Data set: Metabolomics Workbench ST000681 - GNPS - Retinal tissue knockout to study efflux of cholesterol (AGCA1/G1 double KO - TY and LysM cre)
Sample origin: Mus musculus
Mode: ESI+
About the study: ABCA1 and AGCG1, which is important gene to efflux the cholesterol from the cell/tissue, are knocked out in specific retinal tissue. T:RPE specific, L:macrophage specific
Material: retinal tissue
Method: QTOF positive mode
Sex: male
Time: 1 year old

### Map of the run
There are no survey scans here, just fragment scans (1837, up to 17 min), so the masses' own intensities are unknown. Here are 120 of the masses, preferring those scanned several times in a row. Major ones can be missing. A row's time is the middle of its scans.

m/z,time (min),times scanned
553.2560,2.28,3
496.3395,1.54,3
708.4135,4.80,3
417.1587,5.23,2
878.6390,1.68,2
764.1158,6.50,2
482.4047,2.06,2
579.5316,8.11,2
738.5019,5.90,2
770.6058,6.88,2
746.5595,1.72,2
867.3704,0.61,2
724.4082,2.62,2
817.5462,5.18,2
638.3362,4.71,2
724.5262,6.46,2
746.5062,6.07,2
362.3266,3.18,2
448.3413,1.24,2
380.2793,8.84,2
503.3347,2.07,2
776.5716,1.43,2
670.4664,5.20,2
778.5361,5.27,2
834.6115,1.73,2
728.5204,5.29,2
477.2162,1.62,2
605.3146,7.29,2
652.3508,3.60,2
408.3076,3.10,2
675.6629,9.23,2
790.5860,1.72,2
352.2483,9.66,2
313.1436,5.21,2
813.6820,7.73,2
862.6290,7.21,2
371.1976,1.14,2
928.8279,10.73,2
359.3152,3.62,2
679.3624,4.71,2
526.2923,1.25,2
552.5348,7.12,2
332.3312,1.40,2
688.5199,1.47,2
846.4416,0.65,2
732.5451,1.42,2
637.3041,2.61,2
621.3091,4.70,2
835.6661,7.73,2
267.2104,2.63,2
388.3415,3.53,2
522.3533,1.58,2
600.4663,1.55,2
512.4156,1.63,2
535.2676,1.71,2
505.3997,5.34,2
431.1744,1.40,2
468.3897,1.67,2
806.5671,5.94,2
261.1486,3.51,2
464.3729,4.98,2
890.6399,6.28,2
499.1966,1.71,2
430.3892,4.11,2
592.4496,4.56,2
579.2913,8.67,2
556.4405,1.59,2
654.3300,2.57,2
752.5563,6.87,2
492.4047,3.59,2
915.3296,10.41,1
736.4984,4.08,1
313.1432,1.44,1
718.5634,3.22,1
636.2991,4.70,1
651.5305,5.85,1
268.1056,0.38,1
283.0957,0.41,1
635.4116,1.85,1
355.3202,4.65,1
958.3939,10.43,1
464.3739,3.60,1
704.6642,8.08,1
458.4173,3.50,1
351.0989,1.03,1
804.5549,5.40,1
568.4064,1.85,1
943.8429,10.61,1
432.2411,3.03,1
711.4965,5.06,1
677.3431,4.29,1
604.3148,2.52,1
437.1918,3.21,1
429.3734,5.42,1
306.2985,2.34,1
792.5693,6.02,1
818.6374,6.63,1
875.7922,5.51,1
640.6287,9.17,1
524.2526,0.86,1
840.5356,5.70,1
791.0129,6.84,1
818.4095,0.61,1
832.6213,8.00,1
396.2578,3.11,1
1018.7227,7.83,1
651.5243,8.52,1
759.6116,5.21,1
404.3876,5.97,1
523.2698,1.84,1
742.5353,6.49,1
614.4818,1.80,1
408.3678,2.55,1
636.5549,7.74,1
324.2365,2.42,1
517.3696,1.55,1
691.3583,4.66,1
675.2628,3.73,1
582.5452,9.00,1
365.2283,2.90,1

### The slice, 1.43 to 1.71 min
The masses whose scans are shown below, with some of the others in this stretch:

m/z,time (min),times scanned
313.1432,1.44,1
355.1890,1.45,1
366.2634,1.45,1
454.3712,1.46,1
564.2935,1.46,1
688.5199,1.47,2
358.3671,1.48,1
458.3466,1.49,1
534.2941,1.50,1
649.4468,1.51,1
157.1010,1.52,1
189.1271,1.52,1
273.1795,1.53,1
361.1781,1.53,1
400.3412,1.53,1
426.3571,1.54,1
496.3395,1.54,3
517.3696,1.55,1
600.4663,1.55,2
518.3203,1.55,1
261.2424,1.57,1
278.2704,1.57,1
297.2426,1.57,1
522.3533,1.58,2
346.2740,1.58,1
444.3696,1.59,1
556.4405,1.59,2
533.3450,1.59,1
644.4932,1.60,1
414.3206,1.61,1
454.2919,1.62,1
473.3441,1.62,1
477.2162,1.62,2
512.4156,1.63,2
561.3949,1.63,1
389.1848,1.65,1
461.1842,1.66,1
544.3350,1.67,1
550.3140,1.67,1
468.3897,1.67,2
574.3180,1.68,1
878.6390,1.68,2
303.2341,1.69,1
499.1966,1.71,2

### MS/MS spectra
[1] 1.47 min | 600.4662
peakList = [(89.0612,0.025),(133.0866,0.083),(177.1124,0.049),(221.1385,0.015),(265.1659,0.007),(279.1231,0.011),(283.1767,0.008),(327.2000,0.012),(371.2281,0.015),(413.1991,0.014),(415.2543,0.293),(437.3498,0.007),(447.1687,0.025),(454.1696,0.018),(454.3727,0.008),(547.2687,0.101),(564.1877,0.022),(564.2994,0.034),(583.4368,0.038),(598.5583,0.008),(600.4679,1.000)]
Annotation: [M+NH4]+ of C30H62O10; probably Polidocanol, CCCCCCCCCCCCOCCOCCOCCOCCOCCOCCOCCOCCOCCO or a near isomer.

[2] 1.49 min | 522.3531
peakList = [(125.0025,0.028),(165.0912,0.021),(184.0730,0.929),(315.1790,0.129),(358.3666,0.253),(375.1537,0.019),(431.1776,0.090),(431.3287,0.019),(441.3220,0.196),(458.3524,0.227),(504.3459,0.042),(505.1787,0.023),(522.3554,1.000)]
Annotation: The ion is C26H53NO7P+.

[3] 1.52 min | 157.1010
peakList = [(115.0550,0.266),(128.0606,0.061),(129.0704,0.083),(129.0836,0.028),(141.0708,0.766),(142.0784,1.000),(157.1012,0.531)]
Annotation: The ion is C12H13+.

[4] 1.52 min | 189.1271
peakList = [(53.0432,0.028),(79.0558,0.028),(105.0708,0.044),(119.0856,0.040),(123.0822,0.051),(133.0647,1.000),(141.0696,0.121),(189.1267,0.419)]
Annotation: The ion is C13H17O+.

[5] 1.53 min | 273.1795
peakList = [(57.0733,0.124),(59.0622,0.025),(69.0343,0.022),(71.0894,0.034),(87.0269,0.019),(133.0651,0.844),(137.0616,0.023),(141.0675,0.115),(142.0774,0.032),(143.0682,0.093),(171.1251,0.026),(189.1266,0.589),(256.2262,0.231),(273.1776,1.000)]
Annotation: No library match. Ranked ion formulas (unconfirmed): C13H25N2O4+ 0.18.

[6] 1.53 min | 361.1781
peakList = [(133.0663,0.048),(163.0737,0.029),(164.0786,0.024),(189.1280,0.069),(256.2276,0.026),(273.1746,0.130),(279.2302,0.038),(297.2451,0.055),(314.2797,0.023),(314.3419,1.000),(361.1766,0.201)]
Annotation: Ion formula probably C22H26NaO3+. Another ion of the same compound would help confirm this. Much of the strong signal is not assigned to this ion.

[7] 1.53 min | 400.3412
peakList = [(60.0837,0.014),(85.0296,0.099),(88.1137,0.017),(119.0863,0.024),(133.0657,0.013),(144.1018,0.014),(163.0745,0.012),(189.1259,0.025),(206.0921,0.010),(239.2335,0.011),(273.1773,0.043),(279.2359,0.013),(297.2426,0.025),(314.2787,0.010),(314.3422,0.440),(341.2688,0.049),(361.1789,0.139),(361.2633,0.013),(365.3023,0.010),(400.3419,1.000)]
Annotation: The ion is C23H46NO4+. Likely class: Fatty Acyls.

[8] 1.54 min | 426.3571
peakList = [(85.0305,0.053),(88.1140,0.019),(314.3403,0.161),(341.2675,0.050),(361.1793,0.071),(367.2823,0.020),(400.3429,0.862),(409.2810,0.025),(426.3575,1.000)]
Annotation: Ion formula probably C25H48NO4+.

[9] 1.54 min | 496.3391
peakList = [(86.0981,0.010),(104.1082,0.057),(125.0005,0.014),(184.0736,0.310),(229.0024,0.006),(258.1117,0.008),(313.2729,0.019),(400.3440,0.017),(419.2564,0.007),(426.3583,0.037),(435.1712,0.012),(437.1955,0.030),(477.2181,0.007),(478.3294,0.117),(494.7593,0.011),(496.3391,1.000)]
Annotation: [M+H]+ of LPC 16:0, C24H50NO7P (rule-based lipid annotation).

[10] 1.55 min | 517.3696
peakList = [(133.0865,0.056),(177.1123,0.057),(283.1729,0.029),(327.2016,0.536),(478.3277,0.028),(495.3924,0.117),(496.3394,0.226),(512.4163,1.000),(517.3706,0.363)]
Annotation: The ion is C26H54NaO8+. Another ion of the same compound would help confirm this.

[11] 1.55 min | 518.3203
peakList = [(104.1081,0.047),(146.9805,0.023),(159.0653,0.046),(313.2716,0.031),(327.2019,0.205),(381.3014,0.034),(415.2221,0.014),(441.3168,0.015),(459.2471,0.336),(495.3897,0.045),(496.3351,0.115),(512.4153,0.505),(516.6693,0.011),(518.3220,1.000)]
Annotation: Elutes with scan 9, and the two masses fit one molecule, C24H50NO7P, as [M+H]+ there and [M+Na]+ here. That would make the ion C24H50NNaO7P+.

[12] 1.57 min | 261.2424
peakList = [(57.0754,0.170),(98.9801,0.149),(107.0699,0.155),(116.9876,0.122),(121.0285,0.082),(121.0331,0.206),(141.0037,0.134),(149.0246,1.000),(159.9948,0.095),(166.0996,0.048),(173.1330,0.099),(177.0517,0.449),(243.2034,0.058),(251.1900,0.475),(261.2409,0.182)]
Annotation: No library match. No confident formula. Fragments with one fitting formula: 107.0699 C4H11O3+.

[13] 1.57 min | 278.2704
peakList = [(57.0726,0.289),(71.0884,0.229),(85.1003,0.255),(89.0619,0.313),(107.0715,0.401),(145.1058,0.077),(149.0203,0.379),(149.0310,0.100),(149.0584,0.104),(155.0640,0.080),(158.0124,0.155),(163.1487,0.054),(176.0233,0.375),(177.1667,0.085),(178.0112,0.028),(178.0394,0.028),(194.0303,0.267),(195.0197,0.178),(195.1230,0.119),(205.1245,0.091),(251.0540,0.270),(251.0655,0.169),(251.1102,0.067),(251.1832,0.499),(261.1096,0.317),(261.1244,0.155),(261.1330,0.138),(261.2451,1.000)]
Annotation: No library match. No confident formula. Precursor loses NH3 to 261.2451.

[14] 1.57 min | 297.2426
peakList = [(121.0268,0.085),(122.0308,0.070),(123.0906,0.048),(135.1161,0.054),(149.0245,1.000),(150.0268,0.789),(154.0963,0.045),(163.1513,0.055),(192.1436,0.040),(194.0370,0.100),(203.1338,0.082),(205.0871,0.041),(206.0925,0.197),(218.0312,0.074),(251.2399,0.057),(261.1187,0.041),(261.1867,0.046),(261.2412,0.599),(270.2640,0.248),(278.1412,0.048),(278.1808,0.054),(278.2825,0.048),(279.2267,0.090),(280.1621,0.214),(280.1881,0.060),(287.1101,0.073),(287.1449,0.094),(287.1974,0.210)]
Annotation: Ion formula probably C18H33O3+.

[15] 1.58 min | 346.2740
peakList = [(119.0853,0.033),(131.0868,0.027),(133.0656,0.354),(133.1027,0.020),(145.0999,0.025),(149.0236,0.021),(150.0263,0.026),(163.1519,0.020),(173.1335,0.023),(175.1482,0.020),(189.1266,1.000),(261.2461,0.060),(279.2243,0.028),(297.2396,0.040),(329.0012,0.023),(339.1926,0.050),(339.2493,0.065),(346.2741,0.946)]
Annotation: Ion formula probably C22H36NO2+.

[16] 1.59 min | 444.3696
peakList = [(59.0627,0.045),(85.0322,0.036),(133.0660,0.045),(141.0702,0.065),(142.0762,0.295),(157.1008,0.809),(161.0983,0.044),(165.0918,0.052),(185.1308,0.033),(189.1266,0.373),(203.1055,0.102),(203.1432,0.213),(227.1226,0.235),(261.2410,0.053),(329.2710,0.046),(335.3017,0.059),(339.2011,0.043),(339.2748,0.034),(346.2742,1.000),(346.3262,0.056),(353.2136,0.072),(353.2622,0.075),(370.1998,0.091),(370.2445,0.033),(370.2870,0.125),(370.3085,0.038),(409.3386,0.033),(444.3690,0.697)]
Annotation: Ion formula probably C25H50NO5+. This scan alone may not settle the call.

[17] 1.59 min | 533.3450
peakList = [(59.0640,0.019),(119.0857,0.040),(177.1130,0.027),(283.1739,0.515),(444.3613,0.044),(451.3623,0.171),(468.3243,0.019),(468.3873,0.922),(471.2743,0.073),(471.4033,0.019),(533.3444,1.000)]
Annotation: Ion formula probably C26H54KO8+. Another ion of the same compound would help confirm this.

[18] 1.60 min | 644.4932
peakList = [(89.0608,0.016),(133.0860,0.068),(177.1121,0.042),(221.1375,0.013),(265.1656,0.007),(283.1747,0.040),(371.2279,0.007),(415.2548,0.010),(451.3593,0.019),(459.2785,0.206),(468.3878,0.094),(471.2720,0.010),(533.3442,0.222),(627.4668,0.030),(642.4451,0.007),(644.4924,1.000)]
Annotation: The ion is C32H70NO11+.

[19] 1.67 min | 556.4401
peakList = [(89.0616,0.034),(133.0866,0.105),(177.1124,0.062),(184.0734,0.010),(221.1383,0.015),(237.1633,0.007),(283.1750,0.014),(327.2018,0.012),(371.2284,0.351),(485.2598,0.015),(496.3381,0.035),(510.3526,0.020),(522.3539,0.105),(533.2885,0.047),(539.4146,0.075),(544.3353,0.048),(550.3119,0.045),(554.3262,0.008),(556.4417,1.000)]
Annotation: Tentatively Octaethylene glycol monododecyl ether, CCCCCCCCCCCCOCCOCCOCCOCCOCCOCCOCCOCCO or a related isomer (C28H58O9, [M+NH4]+). Likely class: Organooxygen compounds.

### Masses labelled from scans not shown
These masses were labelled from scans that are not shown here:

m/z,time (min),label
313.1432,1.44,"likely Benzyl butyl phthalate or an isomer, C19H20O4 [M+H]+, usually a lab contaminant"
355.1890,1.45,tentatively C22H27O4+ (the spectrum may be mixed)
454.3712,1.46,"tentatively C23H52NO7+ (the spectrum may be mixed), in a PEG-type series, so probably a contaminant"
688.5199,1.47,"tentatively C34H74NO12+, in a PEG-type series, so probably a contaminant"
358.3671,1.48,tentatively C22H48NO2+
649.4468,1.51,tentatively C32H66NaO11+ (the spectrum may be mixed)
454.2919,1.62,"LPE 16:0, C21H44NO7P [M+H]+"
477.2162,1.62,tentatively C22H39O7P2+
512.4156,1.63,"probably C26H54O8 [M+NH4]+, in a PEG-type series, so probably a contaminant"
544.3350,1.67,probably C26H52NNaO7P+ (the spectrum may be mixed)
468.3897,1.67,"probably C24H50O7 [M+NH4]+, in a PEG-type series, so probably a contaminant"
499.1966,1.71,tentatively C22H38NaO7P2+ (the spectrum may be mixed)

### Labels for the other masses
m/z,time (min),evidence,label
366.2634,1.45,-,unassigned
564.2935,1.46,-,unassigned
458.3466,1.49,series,"probably an ethoxylated polymer, one of a series 44.026 Da apart in neutral mass"
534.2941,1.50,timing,probably [M+K]+ of the molecule that gives 496.3395 (LPC 16:0)
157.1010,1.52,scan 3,C12H13+
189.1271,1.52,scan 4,C13H17O+
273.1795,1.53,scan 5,unassigned
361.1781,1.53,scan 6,tentatively C22H26NaO3+ (the spectrum may be mixed)
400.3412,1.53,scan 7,C23H46NO4+
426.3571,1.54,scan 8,tentatively C25H48NO4+
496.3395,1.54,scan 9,"LPC 16:0, C24H50NO7P [M+H]+"
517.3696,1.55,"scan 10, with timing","probably [M+Na]+ of the molecule that gives 512.4156 (C26H54O8), in a PEG-type series, so probably a contaminant"
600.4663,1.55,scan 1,"likely Polidocanol or an isomer, C30H62O10 [M+NH4]+, usually a lab contaminant"
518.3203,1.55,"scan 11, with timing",probably [M+Na]+ of the molecule that gives 496.3395 (LPC 16:0)
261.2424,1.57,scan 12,unassigned
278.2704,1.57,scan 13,unassigned
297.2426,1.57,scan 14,tentatively C18H33O3+
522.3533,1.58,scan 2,C26H53NO7P+
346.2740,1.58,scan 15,tentatively C22H36NO2+
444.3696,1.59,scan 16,tentatively C25H50NO5+
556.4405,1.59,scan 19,"tentatively Octaethylene glycol monododecyl ether or an isomer, C28H58O9 [M+NH4]+, usually a lab contaminant"
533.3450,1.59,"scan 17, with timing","probably [M+K]+ of the molecule that gives 512.4156 (C26H54O8), in a PEG-type series, so probably a contaminant"
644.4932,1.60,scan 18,"C32H70NO11+, in a PEG-type series, so probably a contaminant"
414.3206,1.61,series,"probably an ethoxylated polymer, one of a series 44.026 Da apart in neutral mass"
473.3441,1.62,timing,"probably [M+Na]+ of the molecule that gives 468.3897 (C24H50O7), in a PEG-type series, so probably a contaminant"
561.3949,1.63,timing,"probably [M+Na]+ of the molecule that gives 556.4405 (tentatively Octaethylene glycol monododecyl ether or an isomer), usually a lab contaminant"
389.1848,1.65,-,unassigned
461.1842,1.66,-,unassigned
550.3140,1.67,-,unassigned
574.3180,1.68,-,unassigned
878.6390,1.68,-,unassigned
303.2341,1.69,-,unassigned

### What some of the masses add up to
- At 1.54 min, 3 masses probably come from one molecule, LPC 16:0 (C24H50NO7P): 496.3395 [M+H]+, 518.3203 [M+Na]+ and 534.2941 [M+K]+.
- At 1.59 min, 2 masses probably come from one molecule, tentatively Octaethylene glycol monododecyl ether or an isomer (C28H58O9), usually a lab contaminant: 556.4405 [M+NH4]+ and 561.3949 [M+Na]+.
- At 1.63 min, 3 masses probably come from one molecule, C26H54O8, in a PEG-type series, so probably a contaminant: 512.4156 [M+NH4]+, 517.3696 [M+Na]+ and 533.3450 [M+K]+.
- At 1.67 min, 2 masses probably come from one molecule, C24H50O7, in a PEG-type series, so probably a contaminant: 468.3897 [M+NH4]+ and 473.3441 [M+Na]+.